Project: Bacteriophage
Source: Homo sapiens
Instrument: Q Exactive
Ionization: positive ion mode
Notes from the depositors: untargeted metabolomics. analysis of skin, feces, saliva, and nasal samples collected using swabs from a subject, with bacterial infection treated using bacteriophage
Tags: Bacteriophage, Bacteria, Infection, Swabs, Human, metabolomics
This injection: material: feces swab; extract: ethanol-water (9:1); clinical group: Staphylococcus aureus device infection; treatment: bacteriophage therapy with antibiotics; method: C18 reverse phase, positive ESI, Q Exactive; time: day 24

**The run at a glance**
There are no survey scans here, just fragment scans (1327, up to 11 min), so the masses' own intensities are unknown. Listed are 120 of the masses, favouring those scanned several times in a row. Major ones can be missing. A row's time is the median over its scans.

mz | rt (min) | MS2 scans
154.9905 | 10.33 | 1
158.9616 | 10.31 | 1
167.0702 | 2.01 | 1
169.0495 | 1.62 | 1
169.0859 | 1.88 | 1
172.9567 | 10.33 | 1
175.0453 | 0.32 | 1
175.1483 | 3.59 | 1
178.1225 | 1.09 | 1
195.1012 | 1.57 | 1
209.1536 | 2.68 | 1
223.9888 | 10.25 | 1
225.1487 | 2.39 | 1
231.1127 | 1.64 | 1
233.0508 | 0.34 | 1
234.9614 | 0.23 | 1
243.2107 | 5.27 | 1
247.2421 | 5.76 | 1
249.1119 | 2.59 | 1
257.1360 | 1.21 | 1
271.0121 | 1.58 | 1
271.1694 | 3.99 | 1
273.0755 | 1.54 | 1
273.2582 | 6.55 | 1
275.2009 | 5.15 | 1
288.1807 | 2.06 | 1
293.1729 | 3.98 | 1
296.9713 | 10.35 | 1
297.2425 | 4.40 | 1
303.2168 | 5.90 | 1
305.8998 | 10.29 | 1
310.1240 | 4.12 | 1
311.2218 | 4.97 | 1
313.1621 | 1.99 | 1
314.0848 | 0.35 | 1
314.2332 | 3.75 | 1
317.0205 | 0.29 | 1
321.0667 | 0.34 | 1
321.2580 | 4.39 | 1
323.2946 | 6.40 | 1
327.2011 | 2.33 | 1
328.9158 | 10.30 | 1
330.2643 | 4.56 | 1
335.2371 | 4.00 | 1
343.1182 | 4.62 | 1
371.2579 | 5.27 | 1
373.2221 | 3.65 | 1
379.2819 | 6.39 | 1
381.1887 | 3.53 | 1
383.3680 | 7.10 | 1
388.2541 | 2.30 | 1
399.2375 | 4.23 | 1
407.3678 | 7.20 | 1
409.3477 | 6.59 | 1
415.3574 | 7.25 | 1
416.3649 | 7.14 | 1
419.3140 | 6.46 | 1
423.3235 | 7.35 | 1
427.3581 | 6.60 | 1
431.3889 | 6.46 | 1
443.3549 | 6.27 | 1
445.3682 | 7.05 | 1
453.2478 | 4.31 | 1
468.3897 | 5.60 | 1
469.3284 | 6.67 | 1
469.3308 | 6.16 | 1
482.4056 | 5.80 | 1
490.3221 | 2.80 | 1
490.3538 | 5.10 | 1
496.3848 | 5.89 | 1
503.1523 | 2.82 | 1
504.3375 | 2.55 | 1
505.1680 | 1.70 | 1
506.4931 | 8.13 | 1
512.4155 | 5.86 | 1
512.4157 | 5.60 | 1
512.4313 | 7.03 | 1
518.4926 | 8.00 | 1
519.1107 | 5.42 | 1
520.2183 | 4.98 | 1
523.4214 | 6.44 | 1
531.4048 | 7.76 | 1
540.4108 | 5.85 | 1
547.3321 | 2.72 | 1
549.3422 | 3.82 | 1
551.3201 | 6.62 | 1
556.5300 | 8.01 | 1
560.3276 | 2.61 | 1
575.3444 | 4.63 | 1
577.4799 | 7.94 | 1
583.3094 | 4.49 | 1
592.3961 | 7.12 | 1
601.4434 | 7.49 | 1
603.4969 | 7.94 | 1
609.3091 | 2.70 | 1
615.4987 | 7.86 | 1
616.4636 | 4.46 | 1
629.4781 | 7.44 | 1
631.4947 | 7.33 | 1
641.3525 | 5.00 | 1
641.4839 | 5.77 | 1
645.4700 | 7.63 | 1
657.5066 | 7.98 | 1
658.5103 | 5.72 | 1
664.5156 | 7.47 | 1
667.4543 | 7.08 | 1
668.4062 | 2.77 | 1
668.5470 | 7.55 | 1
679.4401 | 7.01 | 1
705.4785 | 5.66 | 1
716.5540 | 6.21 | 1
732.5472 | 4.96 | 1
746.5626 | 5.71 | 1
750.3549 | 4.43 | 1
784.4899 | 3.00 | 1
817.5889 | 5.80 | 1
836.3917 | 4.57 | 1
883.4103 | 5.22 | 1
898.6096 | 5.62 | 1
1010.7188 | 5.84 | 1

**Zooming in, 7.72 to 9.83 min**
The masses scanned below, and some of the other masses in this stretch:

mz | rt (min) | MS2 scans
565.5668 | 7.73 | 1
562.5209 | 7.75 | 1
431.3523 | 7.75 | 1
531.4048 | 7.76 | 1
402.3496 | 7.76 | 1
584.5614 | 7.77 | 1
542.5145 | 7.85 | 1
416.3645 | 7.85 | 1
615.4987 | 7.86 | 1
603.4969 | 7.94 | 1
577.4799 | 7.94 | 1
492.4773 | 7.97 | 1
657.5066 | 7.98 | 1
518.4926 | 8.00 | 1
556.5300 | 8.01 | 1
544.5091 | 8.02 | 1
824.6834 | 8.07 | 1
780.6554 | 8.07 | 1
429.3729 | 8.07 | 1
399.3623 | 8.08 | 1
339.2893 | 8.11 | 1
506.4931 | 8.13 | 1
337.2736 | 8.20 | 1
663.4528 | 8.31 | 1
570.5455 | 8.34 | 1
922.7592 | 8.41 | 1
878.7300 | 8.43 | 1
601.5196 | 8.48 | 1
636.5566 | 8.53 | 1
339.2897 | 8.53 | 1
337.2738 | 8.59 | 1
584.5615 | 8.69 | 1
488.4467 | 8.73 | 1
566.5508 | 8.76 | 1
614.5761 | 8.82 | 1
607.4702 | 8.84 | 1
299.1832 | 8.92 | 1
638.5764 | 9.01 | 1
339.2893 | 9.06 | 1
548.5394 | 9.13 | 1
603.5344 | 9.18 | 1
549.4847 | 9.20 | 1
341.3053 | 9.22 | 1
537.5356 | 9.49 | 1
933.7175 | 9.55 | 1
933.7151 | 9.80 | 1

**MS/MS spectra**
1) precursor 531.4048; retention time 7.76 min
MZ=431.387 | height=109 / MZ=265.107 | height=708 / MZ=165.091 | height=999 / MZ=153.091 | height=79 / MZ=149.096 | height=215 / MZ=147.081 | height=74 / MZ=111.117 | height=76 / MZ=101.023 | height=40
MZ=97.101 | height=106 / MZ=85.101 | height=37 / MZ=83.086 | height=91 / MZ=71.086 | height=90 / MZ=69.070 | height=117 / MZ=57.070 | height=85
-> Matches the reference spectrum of vitamin e succinate. Formula C33H54O5, ion [M+H]+, structure Cc1c(C)c2c(c(C)c1OC(=O)CCC(=O)O)CCC(C)(CCCC(C)CCCC(C)CCCC(C)C)O2. Branching and double-bond position are not determined by this spectrum. Class: Lipids and lipid-like molecules / Prenol lipids.
Annotated peaks: 57.070: C4H9+; 69.070: C5H9+; 71.086: C5H11+; 83.086: C6H11+; 85.101: C6H13+; 97.101: C7H13+; 101.023: C4H5O3+; 111.117: C8H15+; 147.081: C10H11O+; 149.096: C10H13O+; 153.091: C9H13O2+; 165.091: C10H13O2+; 265.107: C14H17O5+; 431.387: C29H51O2+ loss of C4H4O3

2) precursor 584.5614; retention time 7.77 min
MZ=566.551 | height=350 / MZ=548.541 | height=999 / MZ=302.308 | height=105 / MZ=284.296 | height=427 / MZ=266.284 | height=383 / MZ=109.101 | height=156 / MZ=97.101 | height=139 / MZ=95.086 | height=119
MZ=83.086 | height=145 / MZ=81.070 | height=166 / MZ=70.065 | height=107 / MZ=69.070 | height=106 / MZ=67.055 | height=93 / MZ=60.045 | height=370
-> C36H74NO4+; most likely C36H73NO4 as [M+H]+. No structure assigned. Class: Sphingolipids.
Annotated peaks: 60.045: C2H6NO+; 67.055: C5H7+; 69.070: C5H9+; 70.065: C4H8N+; 81.070: C6H9+; 83.086: C6H11+; 95.086: C7H11+; 97.101: C7H13+; 109.101: C8H13+; 266.284: C18H36N+; 284.296: C18H38NO+; 548.541: C36H70NO2+ loss of 2 H2O; 566.551: C36H72NO3+ loss of H2O

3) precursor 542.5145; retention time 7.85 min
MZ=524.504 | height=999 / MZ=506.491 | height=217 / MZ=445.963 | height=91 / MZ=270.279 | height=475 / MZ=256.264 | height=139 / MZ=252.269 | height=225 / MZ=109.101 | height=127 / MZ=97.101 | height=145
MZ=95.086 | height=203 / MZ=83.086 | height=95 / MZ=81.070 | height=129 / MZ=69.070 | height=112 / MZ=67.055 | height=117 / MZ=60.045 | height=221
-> C33H68NO4+; most likely C33H67NO4 as [M+H]+. No structure assigned. Class: Sphingolipids.
Annotated peaks: 60.045: C2H6NO+; 67.055: C5H7+; 69.070: C5H9+; 81.070: C6H9+; 83.086: C6H11+; 95.086: C7H11+; 97.101: C7H13+; 109.101: C8H13+; 252.269: C17H34N+; 256.264: C16H34NO+; 270.279: C17H36NO+; 524.504: C33H66NO3+ loss of H2O

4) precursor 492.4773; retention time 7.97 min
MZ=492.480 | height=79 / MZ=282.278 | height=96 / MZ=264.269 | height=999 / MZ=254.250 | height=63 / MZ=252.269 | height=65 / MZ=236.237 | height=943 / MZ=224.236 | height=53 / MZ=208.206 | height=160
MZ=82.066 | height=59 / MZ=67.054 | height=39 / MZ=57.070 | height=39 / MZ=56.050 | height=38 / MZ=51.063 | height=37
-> Lipid: Cer 32:1;O2 (C32H63NO3, [M+H-H2O]+).
Annotated peaks: 82.066: C5H8N+; 208.206: C14H26N+; 236.237: C16H30N+; 252.269: C17H34N+; 264.269: C18H34N+; 282.278: C18H36NO+; 492.480: precursor

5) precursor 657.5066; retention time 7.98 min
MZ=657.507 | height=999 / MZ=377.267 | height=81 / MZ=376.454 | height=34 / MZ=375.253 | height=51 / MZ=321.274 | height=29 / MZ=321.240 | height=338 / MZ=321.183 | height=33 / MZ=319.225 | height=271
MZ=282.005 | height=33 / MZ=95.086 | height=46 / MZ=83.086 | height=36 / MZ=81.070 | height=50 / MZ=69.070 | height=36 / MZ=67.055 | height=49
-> C39H70NaO6+; most likely C39H70O6 as [M+Na]+. No structure assigned.
Annotated peaks: 67.055: C5H7+; 69.070: C5H9+; 81.070: C6H9+; 83.086: C6H11+; 95.086: C7H11+; 319.225: C18H32NaO3+; 321.240: C18H34NaO3+; 375.253: C23H35O4+; 377.267: C21H38NaO4+; 657.507: precursor

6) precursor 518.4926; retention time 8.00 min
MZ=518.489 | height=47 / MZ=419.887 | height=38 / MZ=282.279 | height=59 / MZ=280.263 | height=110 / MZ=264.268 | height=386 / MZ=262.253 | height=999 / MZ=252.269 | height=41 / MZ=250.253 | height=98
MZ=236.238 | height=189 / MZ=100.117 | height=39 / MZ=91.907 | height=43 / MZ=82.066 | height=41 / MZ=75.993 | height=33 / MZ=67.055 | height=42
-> Cer 34:2;O2, C34H65NO3, [M+H-H2O]+; ceramide by its class-specific fragments. Only the total of carbons and double bonds is known.
Annotated peaks: 67.055: C5H7+; 82.066: C5H8N+; 236.238: C16H30N+; 250.253: C17H32N+; 252.269: C17H34N+; 262.253: C18H32N+; 264.268: C18H34N+; 280.263: C18H34NO+; 282.279: C18H36NO+; 518.489: precursor

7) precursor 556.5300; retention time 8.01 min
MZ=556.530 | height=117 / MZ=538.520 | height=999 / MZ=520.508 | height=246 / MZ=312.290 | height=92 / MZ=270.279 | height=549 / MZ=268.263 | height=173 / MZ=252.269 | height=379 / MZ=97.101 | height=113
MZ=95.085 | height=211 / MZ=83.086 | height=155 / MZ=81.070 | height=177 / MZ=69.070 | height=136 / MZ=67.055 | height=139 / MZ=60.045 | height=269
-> C34H70NO4+; most likely C34H69NO4 as [M+H]+. No structure assigned. Class: Sphingolipids.
Annotated peaks: 60.045: C2H6NO+; 67.055: C5H7+; 69.070: C5H9+; 81.070: C6H9+; 83.086: C6H11+; 95.085: C7H11+; 97.101: C7H13+; 252.269: C17H34N+; 268.263: C17H34NO+; 270.279: C17H36NO+; 312.290: C19H38NO2+; 520.508: C34H66NO2+ loss of 2 H2O; 538.520: C34H68NO3+ loss of H2O; 556.530: precursor

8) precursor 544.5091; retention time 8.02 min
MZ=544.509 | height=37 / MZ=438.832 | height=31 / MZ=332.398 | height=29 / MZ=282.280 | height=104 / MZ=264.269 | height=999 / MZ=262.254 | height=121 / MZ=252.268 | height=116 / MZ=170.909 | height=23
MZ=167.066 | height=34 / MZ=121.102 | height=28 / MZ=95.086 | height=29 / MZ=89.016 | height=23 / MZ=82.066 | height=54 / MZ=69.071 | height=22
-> Fragments are those of a ceramide. Mass fits Cer 18:1;O2/18:2, C36H67NO3, as [M+H-H2O]+. Double-bond positions are not determined.
Annotated peaks: 82.066: C5H8N+; 252.268: C17H34N+; 262.254: C18H32N+; 264.269: C18H34N+; 282.280: C18H36NO+; 544.509: precursor

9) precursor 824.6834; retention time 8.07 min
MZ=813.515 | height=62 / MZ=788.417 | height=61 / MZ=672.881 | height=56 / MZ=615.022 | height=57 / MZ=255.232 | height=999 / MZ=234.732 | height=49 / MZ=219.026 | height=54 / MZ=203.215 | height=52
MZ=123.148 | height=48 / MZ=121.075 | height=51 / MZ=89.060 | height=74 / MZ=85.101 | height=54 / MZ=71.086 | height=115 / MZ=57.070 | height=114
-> Fragments with one fitting formula: 89.060 C4H9O2+, 85.101 C6H13+, 71.086 C5H11+, 57.070 C4H9+.

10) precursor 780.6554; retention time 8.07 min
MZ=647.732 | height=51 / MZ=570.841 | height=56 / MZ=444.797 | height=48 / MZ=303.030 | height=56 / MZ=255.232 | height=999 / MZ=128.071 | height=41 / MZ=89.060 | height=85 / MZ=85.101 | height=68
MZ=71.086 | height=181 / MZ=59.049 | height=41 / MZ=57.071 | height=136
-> Fragments with one fitting formula: 89.060 C4H9O2+, 85.101 C6H13+, 71.086 C5H11+, 57.071 C4H9+.

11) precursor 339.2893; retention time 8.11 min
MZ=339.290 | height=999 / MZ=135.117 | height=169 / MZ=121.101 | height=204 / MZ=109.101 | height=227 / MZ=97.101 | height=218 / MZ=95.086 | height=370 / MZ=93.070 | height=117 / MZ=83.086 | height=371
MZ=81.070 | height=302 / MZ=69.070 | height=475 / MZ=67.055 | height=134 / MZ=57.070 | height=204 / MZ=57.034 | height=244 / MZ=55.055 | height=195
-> C21H39O3+; most likely C21H40O4 as [M+H-H2O]+. No structure assigned. Class: Glycerolipids.
Annotated peaks: 55.055: C4H7+; 57.034: C3H5O+; 57.070: C4H9+; 67.055: C5H7+; 69.070: C5H9+; 81.070: C6H9+; 83.086: C6H11+; 93.070: C7H9+; 95.086: C7H11+; 97.101: C7H13+; 109.101: C8H13+; 121.101: C9H13+; 135.117: C10H15+; 339.290: precursor

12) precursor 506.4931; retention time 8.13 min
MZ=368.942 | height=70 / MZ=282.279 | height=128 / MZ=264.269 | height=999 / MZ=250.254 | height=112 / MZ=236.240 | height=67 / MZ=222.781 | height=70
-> Level 3: Cer 18:1;O2/15:0 | C33H65NO3 | [M+H-H2O]+. Double-bond positions are not determined.
Annotated peaks: 250.254: C17H32N+; 264.269: C18H34N+; 282.279: C18H36NO+

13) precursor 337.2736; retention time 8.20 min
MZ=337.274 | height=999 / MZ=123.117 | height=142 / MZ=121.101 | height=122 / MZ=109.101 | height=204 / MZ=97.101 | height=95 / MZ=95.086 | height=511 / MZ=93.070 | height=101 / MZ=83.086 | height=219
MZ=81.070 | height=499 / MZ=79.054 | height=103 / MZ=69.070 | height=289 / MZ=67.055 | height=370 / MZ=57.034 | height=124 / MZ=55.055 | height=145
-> Ion formula C21H37O3+; adduct and structure open.
Annotated peaks: 55.055: C4H7+; 57.034: C3H5O+; 67.055: C5H7+; 69.070: C5H9+; 79.054: C6H7+; 81.070: C6H9+; 83.086: C6H11+; 93.070: C7H9+; 95.086: C7H11+; 97.101: C7H13+; 109.101: C8H13+; 121.101: C9H13+; 123.117: C9H15+; 337.274: precursor

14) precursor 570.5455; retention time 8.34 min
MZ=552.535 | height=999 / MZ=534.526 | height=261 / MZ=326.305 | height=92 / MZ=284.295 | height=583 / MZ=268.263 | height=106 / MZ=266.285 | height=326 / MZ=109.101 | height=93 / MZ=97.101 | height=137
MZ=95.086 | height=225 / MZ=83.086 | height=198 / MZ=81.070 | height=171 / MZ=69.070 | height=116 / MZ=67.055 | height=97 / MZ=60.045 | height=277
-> C35H72NO4+; most likely C35H71NO4 as [M+H]+. No structure assigned.
Annotated peaks: 60.045: C2H6NO+; 67.055: C5H7+; 69.070: C5H9+; 81.070: C6H9+; 83.086: C6H11+; 95.086: C7H11+; 97.101: C7H13+; 109.101: C8H13+; 266.285: C18H36N+; 268.263: C17H34NO+; 284.295: C18H38NO+; 326.305: C20H40NO2+; 534.526: C35H68NO2+ loss of 2 H2O; 552.535: C35H70NO3+ loss of H2O

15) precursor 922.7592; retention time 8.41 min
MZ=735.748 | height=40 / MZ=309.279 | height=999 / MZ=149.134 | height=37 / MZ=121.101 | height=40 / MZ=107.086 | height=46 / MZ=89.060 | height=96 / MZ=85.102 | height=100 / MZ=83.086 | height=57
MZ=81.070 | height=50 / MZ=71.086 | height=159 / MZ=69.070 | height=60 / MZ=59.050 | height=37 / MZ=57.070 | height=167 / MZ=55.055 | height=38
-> Fragments with one fitting formula: 89.060 C4H9O2+, 85.102 C6H13+, 83.086 C6H11+, 71.086 C5H11+, 69.070 C5H9+, 57.070 C4H9+.

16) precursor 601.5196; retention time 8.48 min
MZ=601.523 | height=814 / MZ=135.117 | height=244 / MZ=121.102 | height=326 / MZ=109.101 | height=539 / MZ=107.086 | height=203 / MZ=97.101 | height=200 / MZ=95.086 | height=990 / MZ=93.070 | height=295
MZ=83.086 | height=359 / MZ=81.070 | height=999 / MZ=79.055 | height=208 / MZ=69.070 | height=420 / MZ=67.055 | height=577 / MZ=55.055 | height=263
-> Ion formula C39H69O4+; adduct and structure open. Class: Glycerolipids.
Annotated peaks: 55.055: C4H7+; 67.055: C5H7+; 69.070: C5H9+; 79.055: C6H7+; 81.070: C6H9+; 83.086: C6H11+; 93.070: C7H9+; 95.086: C7H11+; 97.101: C7H13+; 107.086: C8H11+; 109.101: C8H13+; 121.102: C9H13+; 135.117: C10H15+; 601.523: precursor

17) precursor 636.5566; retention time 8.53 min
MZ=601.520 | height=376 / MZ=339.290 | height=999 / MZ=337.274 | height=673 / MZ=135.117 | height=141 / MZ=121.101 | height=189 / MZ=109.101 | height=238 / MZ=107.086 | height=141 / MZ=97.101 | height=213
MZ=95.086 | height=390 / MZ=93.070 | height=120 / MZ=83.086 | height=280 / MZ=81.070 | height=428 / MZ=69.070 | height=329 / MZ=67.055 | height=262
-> Lipid: DG 18:1_18:2 (C39H70O5, [M+NH4]+). Chain lengths come from the fragments; sn-positions and double-bond positions are open.
Annotated peaks: 67.055: C5H7+; 69.070: C5H9+; 81.070: C6H9+; 83.086: C6H11+; 93.070: C7H9+; 95.086: C7H11+; 97.101: C7H13+; 107.086: C8H11+; 109.101: C8H13+; 121.101: C9H13+; 135.117: C10H15+; 337.274: C21H37O3+; 339.290: C21H39O3+; 601.520: C39H69O4+ loss of H2O + NH3

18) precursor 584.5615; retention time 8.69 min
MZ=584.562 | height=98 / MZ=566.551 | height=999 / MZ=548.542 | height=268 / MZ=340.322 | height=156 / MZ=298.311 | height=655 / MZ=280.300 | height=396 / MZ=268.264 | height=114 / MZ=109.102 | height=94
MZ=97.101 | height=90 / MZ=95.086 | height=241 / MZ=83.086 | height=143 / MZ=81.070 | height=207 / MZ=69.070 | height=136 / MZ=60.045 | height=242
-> C36H74NO4+; most likely C36H73NO4 as [M+H]+. No structure assigned. Class: Sphingolipids.
Annotated peaks: 60.045: C2H6NO+; 69.070: C5H9+; 81.070: C6H9+; 83.086: C6H11+; 95.086: C7H11+; 97.101: C7H13+; 109.102: C8H13+; 268.264: C17H34NO+; 280.300: C19H38N+; 298.311: C19H40NO+; 340.322: C21H42NO2+; 548.542: C36H70NO2+ loss of 2 H2O; 566.551: C36H72NO3+ loss of H2O; 584.562: precursor

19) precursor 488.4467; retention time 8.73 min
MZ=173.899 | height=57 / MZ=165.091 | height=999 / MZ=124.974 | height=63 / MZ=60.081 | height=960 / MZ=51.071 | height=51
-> Best ion formula, uncertain: C32H58NO2+.
Annotated peaks: 60.081: C3H10N+; 165.091: C10H13O2+

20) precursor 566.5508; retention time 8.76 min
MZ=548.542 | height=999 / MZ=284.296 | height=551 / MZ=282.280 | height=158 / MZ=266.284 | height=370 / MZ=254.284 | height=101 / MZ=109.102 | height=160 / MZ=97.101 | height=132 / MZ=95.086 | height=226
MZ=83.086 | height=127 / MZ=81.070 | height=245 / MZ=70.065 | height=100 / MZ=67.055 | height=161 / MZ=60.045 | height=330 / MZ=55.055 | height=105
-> Elutes with scan 18, and together they fit one molecule, C36H73NO4, as [M+H]+ there and [M+H-H2O]+ here. So this ion is probably C36H72NO3+.
Annotated peaks: 55.055: C4H7+; 60.045: C2H6NO+; 67.055: C5H7+; 70.065: C4H8N+; 81.070: C6H9+; 83.086: C6H11+; 95.086: C7H11+; 97.101: C7H13+; 109.102: C8H13+; 254.284: C17H36N+; 266.284: C18H36N+; 282.280: C18H36NO+; 284.296: C18H38NO+; 548.542: C36H70NO2+ loss of H2O

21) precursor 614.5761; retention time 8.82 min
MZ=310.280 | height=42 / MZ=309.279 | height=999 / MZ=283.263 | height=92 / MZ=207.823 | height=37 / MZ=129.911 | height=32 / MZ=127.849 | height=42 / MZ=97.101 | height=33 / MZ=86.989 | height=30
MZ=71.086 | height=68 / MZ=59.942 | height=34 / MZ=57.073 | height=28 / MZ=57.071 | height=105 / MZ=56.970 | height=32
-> Fragments with one fitting formula: 71.086 C5H11+, 57.071 C4H9+.

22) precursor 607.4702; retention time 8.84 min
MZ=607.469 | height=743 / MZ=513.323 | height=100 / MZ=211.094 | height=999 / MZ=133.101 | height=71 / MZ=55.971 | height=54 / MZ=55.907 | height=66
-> Ion formula C38H64NaO4+; adduct and structure open.
Ranked candidates for C38H64O4 [M+Na]+: CCC(CCC(C)C1CCC2C3CC=C4CC(OC(=O)CCCCCCCC(=O)O)CCC4(C)C3CCC12C)C(C)C 33%; none of these 67%
Annotated peaks: 133.101: C10H13+; 211.094: C9H16NaO4+; 607.469: precursor

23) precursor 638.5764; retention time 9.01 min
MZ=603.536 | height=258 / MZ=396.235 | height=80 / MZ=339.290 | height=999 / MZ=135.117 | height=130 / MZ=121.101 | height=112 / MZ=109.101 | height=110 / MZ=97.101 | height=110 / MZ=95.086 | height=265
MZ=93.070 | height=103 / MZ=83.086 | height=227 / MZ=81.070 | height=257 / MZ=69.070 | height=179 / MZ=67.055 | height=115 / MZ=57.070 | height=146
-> Best ion formula, uncertain: C39H76NO5+.
Annotated peaks: 57.070: C4H9+; 67.055: C5H7+; 69.070: C5H9+; 81.070: C6H9+; 83.086: C6H11+; 93.070: C7H9+; 95.086: C7H11+; 97.101: C7H13+; 109.101: C8H13+; 121.101: C9H13+; 135.117: C10H15+; 339.290: C21H39O3+; 603.536: C39H71O4+ loss of H2O + NH3

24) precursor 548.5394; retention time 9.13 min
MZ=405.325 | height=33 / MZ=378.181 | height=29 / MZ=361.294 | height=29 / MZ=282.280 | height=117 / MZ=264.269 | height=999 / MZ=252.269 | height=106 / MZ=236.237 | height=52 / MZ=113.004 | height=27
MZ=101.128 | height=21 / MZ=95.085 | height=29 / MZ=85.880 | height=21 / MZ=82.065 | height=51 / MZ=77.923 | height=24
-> Level 3: Cer 18:1;O2/18:0 | C36H71NO3 | [M+H-H2O]+.
Annotated peaks: 82.065: C5H8N+; 236.237: C16H30N+; 252.269: C17H34N+; 264.269: C18H34N+; 282.280: C18H36NO+

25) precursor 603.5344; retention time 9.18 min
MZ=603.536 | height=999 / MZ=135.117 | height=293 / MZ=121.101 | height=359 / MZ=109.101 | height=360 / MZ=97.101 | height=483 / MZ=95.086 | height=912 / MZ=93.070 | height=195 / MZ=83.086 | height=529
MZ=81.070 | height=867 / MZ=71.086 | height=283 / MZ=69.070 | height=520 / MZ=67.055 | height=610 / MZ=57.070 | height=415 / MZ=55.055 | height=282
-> C39H71O4+; most likely C39H72O5 as [M+H-H2O]+. No structure assigned. Class: Glycerolipids.
Annotated peaks: 55.055: C4H7+; 57.070: C4H9+; 67.055: C5H7+; 69.070: C5H9+; 71.086: C5H11+; 81.070: C6H9+; 83.086: C6H11+; 93.070: C7H9+; 95.086: C7H11+; 97.101: C7H13+; 109.101: C8H13+; 121.101: C9H13+; 135.117: C10H15+; 603.536: precursor

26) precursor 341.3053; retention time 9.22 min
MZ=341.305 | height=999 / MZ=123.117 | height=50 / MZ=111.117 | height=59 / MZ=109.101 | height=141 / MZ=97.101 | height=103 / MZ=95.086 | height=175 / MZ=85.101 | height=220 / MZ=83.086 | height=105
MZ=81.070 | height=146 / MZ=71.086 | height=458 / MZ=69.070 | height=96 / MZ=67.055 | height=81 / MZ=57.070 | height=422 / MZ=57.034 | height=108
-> Ion formula C21H41O3+; adduct and structure open.
Annotated peaks: 57.034: C3H5O+; 57.070: C4H9+; 67.055: C5H7+; 69.070: C5H9+; 71.086: C5H11+; 81.070: C6H9+; 83.086: C6H11+; 85.101: C6H13+; 95.086: C7H11+; 97.101: C7H13+; 109.101: C8H13+; 111.117: C8H15+; 123.117: C9H15+; 341.305: precursor

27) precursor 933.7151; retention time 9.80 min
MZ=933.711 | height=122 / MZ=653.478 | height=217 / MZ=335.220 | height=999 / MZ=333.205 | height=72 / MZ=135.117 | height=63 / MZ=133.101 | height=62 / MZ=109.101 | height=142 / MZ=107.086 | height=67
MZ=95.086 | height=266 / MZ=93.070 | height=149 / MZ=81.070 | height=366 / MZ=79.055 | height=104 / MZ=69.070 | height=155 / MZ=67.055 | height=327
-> Best ion formula, uncertain: C57H98NaO8+.
Annotated peaks: 67.055: C5H7+; 69.070: C5H9+; 79.055: C6H7+; 81.070: C6H9+; 93.070: C7H9+; 95.086: C7H11+; 107.086: C8H11+; 109.101: C8H13+; 133.101: C10H13+; 135.117: C10H15+; 333.205: C18H30NaO4+; 335.220: C18H32NaO4+; 933.711: precursor

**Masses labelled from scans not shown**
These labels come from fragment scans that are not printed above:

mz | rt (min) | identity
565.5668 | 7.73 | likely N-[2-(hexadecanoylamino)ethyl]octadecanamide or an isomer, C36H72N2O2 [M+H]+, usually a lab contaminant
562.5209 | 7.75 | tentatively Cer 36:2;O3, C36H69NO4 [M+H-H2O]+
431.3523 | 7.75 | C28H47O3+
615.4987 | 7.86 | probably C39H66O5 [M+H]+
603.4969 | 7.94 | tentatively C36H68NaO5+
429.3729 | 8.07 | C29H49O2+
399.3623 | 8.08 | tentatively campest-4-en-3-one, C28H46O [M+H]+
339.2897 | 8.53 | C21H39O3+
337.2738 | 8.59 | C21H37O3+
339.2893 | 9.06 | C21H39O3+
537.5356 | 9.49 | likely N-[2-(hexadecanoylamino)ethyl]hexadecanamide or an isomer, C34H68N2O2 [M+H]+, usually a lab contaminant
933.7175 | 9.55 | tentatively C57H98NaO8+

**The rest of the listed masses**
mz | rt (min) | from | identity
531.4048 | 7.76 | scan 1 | putatively vitamin e succinate or an isomer, C33H54O5 [M+H]+
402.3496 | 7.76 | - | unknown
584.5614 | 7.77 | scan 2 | probably C36H73NO4 [M+H]+
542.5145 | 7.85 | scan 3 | probably C33H67NO4 [M+H]+
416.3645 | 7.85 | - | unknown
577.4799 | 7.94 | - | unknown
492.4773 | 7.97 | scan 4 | Cer 32:1;O2, C32H63NO3 [M+H-H2O]+
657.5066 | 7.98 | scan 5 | probably C39H70O6 [M+Na]+
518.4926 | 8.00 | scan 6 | Cer 34:2;O2, C34H65NO3 [M+H-H2O]+
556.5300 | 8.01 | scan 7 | probably C34H69NO4 [M+H]+
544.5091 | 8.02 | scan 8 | Cer 18:1;O2/18:2, C36H67NO3 [M+H-H2O]+
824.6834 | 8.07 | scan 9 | unknown
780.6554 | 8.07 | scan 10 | unknown
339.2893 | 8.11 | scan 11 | probably C21H40O4 [M+H-H2O]+
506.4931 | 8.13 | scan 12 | Cer 18:1;O2/15:0, C33H65NO3 [M+H-H2O]+
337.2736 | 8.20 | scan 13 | C21H37O3+
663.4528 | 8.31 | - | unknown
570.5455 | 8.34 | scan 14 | probably C35H71NO4 [M+H]+
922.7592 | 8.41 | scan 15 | unknown
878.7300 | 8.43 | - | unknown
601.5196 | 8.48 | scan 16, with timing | probably [M+H-H2O]+ of the molecule that gives 636.5566 (DG 18:1_18:2)
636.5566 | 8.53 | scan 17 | DG 18:1_18:2, C39H70O5 [M+NH4]+
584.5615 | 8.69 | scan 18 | probably C36H73NO4 [M+H]+
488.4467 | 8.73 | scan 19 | tentatively C32H58NO2+
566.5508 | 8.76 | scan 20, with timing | probably [M+H-H2O]+ of the molecule that gives 584.5615 (C36H73NO4)
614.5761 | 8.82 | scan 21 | unknown
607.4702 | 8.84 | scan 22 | C38H64NaO4+
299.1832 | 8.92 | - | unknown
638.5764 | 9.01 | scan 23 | tentatively C39H76NO5+
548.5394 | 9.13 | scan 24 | Cer 18:1;O2/18:0, C36H71NO3 [M+H-H2O]+
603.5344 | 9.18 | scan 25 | probably C39H72O5 [M+H-H2O]+
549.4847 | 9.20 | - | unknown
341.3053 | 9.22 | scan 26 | C21H41O3+
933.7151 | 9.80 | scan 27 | tentatively C57H98NaO8+

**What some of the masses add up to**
- At 8.53 min, 2 masses probably come from one molecule, DG 18:1_18:2 (C39H70O5): 636.5566 [M+NH4]+ and 601.5196 [M+H-H2O]+.
- At 8.69 min, 2 masses probably come from one molecule, C36H73NO4: 584.5615 [M+H]+ and 566.5508 [M+H-H2O]+.